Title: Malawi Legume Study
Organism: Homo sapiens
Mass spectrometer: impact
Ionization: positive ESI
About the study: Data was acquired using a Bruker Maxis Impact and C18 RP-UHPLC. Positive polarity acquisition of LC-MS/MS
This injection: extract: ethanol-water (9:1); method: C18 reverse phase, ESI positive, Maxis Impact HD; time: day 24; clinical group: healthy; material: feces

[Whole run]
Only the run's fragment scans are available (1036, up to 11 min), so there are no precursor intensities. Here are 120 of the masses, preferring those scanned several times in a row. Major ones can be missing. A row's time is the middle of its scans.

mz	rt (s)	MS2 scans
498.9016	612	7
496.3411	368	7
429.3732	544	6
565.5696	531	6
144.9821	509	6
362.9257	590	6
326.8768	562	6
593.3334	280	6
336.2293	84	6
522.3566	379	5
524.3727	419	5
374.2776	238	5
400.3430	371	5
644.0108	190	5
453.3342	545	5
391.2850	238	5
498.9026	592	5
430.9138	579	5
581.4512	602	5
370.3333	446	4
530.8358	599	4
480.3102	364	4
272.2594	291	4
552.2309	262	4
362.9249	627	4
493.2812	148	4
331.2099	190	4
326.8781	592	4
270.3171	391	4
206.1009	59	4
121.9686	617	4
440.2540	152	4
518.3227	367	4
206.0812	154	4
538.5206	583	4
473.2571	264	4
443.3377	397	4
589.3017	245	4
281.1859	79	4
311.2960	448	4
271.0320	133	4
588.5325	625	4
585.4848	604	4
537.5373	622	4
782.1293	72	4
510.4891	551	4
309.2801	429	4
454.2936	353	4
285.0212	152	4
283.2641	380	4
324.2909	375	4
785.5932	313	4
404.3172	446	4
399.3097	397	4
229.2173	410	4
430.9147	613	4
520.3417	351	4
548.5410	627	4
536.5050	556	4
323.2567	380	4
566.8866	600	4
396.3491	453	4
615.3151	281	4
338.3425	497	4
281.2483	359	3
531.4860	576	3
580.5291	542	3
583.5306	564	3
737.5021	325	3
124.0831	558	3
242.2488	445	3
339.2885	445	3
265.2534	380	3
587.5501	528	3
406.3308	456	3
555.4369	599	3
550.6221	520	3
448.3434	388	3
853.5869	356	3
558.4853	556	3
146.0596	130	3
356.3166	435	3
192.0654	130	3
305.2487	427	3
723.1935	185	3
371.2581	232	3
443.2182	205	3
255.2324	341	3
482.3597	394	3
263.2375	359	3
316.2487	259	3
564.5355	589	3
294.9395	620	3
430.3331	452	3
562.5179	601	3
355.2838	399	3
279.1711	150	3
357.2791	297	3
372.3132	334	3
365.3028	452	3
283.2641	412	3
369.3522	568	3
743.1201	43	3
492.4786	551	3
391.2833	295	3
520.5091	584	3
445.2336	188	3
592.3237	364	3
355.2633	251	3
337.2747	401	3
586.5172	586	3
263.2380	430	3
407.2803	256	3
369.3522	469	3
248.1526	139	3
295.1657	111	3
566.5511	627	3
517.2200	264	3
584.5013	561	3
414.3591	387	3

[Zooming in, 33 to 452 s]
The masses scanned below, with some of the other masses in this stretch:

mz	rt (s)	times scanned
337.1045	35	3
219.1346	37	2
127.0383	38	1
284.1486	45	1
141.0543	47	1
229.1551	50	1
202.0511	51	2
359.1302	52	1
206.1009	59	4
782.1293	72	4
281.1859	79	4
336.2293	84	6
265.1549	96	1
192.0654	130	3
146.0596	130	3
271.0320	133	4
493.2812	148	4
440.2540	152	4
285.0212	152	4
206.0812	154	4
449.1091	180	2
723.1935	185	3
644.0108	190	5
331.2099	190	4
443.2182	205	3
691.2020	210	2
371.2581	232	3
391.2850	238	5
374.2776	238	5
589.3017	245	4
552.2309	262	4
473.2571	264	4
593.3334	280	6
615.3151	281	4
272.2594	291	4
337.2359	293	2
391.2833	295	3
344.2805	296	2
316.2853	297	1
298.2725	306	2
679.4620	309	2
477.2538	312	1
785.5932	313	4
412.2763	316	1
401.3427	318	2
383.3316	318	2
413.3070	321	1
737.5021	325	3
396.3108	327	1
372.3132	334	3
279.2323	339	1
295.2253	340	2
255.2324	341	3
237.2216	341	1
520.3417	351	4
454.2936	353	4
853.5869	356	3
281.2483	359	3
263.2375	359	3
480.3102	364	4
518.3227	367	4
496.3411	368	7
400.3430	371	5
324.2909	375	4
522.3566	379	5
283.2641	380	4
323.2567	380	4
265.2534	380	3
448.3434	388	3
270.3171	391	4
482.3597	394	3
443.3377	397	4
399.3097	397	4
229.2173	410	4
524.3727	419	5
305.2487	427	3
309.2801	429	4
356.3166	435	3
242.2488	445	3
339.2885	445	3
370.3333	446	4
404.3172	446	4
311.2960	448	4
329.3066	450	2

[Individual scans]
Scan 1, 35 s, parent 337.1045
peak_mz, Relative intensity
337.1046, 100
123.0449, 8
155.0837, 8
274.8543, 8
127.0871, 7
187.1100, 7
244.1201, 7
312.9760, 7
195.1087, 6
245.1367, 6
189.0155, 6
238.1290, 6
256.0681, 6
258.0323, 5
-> Composition C18H18NaO5+; not identified further. Another ion of the same compound would help confirm this.

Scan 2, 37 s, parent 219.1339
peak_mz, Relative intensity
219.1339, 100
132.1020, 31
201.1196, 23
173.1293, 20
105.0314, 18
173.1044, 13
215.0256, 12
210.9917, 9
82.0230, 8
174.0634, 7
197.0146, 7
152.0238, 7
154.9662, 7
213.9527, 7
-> C9H19N2O4+; most likely C9H18N2O4 as [M+H]+. No structure assigned.

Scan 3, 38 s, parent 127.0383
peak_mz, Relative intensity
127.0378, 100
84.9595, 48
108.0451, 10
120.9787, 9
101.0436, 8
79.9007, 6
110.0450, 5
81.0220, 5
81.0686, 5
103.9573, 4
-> Tentative composition C6H7O3+. A better scan would help confirm this.

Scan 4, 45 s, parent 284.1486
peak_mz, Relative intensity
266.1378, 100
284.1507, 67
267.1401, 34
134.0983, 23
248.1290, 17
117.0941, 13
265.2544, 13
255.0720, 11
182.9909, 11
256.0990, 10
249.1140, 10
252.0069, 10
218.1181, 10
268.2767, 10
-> C14H22NO5+; most likely C14H21NO5 as [M+H]+. No structure assigned. A better scan would help confirm this.
Structure candidates for C14H21NO5 [M+H]+, most likely first:
3,4,5,6-tetrahydroxy-2-(2-phenylethylamino)hexanal, O=CC(NCCc1ccccc1)C(O)C(O)C(O)CO, p=0.13
OCC1OC(O)(CNCCc2ccccc2)C(O)C1O (in silico), p=0.05
OC1COC(O)(CNCCc2ccccc2)C(O)C1O (in silico), p=0.05
OCC1(O)OC(CNCCc2ccccc2)C(O)C1O, p=0.03
something else, p=0.74
Peaks:
284.1507 C14H22NO5+ precursor
266.1378 C14H20NO4+
249.1140 C14H17O4+
248.1290 C14H18NO3+
218.1181 C13H16NO2+

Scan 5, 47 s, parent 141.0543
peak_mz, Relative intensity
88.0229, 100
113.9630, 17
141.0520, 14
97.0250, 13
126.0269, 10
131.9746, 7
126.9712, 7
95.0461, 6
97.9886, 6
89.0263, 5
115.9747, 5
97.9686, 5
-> Tentative composition C7H9O3+. May be an in-source fragment. Much of the strong signal is not assigned to this ion.

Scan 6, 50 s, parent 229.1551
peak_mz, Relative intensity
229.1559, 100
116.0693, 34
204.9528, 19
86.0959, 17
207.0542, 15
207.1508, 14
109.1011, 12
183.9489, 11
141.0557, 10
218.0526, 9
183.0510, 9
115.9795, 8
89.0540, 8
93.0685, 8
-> C11H21N2O3+; most likely C11H20N2O3 as [M+H]+. No structure assigned.

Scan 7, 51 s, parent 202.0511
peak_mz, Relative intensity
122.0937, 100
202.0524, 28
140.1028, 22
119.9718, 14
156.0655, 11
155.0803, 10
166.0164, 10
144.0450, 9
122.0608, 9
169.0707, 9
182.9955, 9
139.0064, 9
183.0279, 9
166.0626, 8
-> [M+Na]+ of C6H13NO3S, probably Cyclamate, O=S(=O)(O)NC1CCCCC1. Class: Organic sulfuric acids and derivatives.
Structure candidates for C6H13NO3S [M+Na]+, most likely first:
Cyclamate, O=S(=O)(O)NC1CCCCC1, p=0.79
something else, p=0.21
Peaks:
202.0524 C6H13NNaO3S+ precursor
144.0450 C4H11NNaOS+
122.0937 C6H13NNa+

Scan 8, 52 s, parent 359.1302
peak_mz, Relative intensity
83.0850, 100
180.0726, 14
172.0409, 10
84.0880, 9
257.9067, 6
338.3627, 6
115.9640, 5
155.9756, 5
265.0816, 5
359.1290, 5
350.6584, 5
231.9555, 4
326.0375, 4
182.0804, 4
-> [2M+H]+ of C6H13NO3S; best candidate, uncertain: Cyclamate, O=S(=O)(O)NC1CCCCC1. Another ion of the same compound would help confirm this.
Peaks:
359.1290 C12H27N2O6S2+ precursor
182.0804 C9H12NO3+
180.0726 C9H12N2S+•
83.0850 C6H11+

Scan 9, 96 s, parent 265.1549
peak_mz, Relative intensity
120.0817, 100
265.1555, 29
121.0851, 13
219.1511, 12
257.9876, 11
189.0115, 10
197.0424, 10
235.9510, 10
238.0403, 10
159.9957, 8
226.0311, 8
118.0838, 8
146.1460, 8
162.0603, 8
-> C14H21N2O3+; most likely C14H20N2O3 as [M+H]+. No structure assigned. Class: Carboxylic acids and derivatives.
Structure candidates for C14H20N2O3 [M+H]+, most likely first:
Phenylalanylvaline, CC(C)C(NC(=O)C(N)Cc1ccccc1)C(=O)O, p=0.14
something else, p=0.86
Peaks:
265.1555 C14H21N2O3+ precursor
120.0817 C8H10N+

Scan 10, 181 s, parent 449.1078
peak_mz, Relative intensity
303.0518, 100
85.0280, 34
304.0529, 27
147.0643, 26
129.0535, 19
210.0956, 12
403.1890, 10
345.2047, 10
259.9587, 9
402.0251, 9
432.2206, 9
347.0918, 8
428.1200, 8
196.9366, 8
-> Composition C21H21O11+; not identified further. Class: Flavonoids.
Peaks:
303.0518 C15H11O7+
147.0643 C6H11O4+
129.0535 C6H9O3+
85.0280 C4H5O2+

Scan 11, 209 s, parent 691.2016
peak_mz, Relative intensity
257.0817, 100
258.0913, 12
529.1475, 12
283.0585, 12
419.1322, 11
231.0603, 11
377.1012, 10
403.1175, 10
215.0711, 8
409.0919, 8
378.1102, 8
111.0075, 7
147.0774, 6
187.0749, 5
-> C36H35O14+; most likely C36H34O14 as [M+H]+. No structure assigned.
Structure candidates for C36H34O14 [M+H]+, most likely first:
O=C1CC(c2ccc(O)cc2)Oc2c1c(O)cc(O)c2C1CC(c2ccc(O)cc2)Oc2cc(O)cc(OC3OC(CO)C(O)C(O)C3O)c21 (in silico), p=0.18
something else, p=0.82
Peaks:
529.1475 C30H25O9+
419.1322 C21H23O9+
409.0919 C22H17O8+
403.1175 C24H19O6+
377.1012 C22H17O6+
283.0585 C16H11O5+
257.0817 C15H13O4+
215.0711 C13H11O3+
187.0749 C12H11O2+
111.0075 C5H3O3+

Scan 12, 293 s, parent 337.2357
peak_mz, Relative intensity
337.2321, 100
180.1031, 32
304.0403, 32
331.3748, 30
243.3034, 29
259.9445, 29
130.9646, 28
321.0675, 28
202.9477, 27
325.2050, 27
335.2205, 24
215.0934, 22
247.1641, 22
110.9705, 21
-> Tentative composition C20H33O4+. A better scan would help confirm this.

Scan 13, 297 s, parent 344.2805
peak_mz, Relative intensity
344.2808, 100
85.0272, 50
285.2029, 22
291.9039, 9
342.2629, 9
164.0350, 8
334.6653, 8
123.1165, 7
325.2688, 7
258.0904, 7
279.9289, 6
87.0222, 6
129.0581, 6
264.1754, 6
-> Composition C19H38NO4+; not identified further.

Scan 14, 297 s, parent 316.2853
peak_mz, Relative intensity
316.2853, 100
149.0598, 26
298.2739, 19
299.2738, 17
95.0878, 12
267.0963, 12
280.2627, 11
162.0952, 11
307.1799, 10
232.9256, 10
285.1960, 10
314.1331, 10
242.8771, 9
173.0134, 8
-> Composition C18H38NO3+; not identified further.

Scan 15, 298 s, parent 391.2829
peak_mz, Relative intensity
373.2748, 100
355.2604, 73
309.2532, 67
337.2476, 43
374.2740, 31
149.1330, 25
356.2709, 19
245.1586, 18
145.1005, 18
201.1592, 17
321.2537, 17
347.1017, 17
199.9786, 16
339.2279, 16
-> Precursor loses 2 H2O to 355.2604. Small ions: 149.1330 C11H17+.

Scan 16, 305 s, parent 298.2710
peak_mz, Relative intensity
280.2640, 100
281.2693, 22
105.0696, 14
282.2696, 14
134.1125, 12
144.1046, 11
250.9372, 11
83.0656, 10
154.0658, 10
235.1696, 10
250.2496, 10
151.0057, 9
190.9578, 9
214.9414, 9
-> Unassigned.

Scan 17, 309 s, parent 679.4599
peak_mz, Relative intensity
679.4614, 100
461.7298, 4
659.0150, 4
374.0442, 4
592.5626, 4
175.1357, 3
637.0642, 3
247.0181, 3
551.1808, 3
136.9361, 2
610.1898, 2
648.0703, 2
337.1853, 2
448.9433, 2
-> Tentative composition C33H68NaO12+. Another ion of the same compound would help confirm this.

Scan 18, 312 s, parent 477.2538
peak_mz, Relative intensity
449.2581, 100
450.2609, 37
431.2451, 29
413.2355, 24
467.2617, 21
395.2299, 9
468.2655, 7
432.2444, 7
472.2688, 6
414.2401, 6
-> Precursor loses CO to 449.2581, CH2O2 to 431.2451, CH2O2 + H2O to 413.2355.

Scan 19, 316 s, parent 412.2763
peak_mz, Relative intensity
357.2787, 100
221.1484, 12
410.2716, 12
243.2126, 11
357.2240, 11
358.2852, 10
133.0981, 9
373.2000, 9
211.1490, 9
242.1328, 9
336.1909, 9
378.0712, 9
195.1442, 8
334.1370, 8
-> Unassigned.

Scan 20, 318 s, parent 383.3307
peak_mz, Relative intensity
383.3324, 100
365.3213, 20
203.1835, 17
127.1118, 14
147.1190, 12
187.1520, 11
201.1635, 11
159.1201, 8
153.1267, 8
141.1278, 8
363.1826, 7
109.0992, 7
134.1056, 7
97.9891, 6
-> Tentative composition C27H43O+.

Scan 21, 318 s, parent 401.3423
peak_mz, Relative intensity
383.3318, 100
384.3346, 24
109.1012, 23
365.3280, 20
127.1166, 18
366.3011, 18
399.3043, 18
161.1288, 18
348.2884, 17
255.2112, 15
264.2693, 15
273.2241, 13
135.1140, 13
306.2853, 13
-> C27H45O2+; most likely C27H44O2 as [M+H]+. No structure assigned. Much of the strong signal is not assigned to this ion.

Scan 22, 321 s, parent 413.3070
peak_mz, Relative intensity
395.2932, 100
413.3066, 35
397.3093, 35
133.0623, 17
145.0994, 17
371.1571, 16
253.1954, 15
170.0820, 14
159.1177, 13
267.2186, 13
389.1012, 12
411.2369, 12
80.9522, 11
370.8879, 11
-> Tentative composition C27H41O3+.

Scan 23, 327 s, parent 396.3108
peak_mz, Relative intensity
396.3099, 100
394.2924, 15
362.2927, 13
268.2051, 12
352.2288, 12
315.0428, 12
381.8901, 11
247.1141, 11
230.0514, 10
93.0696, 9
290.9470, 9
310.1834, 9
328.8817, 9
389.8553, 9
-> Tentative composition C23H42NO4+. A better scan would help confirm this.

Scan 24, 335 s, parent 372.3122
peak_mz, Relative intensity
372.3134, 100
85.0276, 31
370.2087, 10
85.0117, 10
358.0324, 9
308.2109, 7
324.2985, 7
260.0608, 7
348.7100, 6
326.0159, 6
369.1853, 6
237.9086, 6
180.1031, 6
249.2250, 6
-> Composition C21H42NO4+; not identified further. A better scan would help confirm this.

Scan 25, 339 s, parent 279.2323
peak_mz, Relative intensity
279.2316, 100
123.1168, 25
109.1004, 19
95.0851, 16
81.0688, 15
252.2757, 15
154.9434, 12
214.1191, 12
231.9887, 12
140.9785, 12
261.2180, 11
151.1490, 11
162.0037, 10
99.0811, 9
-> Composition C18H31O2+; not identified further.

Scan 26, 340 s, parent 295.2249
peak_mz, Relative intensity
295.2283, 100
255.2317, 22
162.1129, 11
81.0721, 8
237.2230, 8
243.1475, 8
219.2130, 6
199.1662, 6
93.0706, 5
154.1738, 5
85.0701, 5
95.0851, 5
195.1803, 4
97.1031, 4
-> Tentative composition C18H31O3+. A better scan would help confirm this.

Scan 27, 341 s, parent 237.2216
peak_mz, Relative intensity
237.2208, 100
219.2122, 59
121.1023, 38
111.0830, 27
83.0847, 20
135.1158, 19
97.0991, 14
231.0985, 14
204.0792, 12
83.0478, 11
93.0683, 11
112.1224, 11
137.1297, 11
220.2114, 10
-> Composition C16H29O+; not identified further.

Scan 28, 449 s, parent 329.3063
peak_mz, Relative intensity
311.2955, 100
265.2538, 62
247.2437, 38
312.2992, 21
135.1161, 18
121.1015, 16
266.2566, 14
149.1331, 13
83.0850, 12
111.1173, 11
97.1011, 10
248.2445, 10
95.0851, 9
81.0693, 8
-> Level 3: related to MG 18:1, with -CO (-27.9949 Da). That gives C20H40O3 ([M+H]+). The link is tentative.
Peaks:
311.2955 C20H39O2+
265.2538 C18H33O+
247.2437 C18H31+
149.1331 C11H17+
135.1161 C10H15+
121.1015 C9H13+
111.1173 C8H15+
97.1011 C7H13+
95.0851 C7H11+
83.0850 C6H11+
81.0693 C6H9+

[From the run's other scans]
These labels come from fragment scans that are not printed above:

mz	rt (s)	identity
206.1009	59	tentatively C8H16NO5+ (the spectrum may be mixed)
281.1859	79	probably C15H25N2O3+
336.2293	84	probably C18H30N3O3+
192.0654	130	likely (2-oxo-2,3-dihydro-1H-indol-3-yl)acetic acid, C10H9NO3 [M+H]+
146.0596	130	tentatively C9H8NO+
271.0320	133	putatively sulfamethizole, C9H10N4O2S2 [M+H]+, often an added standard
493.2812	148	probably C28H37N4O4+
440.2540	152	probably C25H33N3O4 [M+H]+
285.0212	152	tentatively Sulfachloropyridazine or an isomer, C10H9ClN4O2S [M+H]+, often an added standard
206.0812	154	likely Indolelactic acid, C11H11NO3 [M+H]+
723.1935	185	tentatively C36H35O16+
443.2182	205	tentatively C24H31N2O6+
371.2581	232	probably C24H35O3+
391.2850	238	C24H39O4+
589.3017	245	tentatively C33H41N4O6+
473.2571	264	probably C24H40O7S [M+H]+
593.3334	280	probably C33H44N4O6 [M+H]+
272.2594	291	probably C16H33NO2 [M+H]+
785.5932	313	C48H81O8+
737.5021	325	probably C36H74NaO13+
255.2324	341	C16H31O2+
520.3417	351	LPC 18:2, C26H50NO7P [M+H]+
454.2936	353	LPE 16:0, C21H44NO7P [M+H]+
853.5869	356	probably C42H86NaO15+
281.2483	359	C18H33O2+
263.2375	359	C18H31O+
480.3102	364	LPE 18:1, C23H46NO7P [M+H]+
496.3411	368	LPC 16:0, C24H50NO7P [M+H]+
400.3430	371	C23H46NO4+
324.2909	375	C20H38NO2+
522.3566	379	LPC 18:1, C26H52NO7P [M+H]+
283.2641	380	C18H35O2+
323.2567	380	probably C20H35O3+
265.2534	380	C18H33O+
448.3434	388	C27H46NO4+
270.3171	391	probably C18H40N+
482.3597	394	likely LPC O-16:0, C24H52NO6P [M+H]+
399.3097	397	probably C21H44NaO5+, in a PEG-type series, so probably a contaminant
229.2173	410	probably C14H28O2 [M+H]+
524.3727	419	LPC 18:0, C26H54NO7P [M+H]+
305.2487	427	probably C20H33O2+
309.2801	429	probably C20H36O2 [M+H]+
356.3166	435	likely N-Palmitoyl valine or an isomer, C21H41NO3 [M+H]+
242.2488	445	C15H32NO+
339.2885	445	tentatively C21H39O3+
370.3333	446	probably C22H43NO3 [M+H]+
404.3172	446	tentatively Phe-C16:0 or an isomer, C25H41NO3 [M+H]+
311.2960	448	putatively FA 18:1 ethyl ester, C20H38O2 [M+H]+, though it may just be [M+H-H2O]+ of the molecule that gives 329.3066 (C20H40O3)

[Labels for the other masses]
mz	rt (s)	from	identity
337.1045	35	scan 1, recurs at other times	probably C18H18NaO5+ (perhaps background, or a peak's tail)
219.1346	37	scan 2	probably C9H18N2O4 [M+H]+
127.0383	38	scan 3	tentatively C6H7O3+
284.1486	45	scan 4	probably C14H21NO5 [M+H]+
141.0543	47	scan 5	tentatively C7H9O3+ (the spectrum may be mixed)
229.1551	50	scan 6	probably C11H20N2O3 [M+H]+
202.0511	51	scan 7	likely Cyclamate, C6H13NO3S [M+Na]+
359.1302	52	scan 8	tentatively Cyclamate, C6H13NO3S [2M+H]+
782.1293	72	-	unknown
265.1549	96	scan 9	probably C14H20N2O3 [M+H]+
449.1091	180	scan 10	C21H21O11+
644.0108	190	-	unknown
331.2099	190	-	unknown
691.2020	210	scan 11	probably C36H34O14 [M+H]+
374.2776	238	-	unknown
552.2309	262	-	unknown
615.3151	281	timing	probably [M+Na]+ of the molecule that gives 593.3334 (C33H44N4O6)
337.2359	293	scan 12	tentatively C20H33O4+
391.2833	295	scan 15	unknown
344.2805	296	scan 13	probably C19H38NO4+
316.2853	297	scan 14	probably C18H38NO3+
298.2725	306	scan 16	unknown
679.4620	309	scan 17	tentatively C33H68NaO12+
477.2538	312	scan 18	unknown
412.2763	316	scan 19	unknown
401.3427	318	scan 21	probably C27H44O2 [M+H]+ (the spectrum may be mixed)
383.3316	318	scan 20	tentatively C27H43O+
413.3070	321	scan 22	tentatively C27H41O3+
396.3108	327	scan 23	tentatively C23H42NO4+
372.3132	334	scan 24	probably C21H42NO4+
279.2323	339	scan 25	probably C18H31O2+
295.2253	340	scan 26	tentatively C18H31O3+
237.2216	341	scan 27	probably C16H29O+
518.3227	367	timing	probably [M+Na]+ of the molecule that gives 496.3411 (LPC 16:0)
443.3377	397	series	probably an ethoxylated polymer, in a series 44.026 Da apart in neutral mass
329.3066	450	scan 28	probably C20H40O3 [M+H]+

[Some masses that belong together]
- At 280 s, 2 masses probably come from one molecule, C33H44N4O6: 593.3334 [M+H]+ and 615.3151 [M+Na]+.
- At 368 s, 2 masses probably come from one molecule, LPC 16:0 (C24H50NO7P): 496.3411 [M+H]+ and 518.3227 [M+Na]+.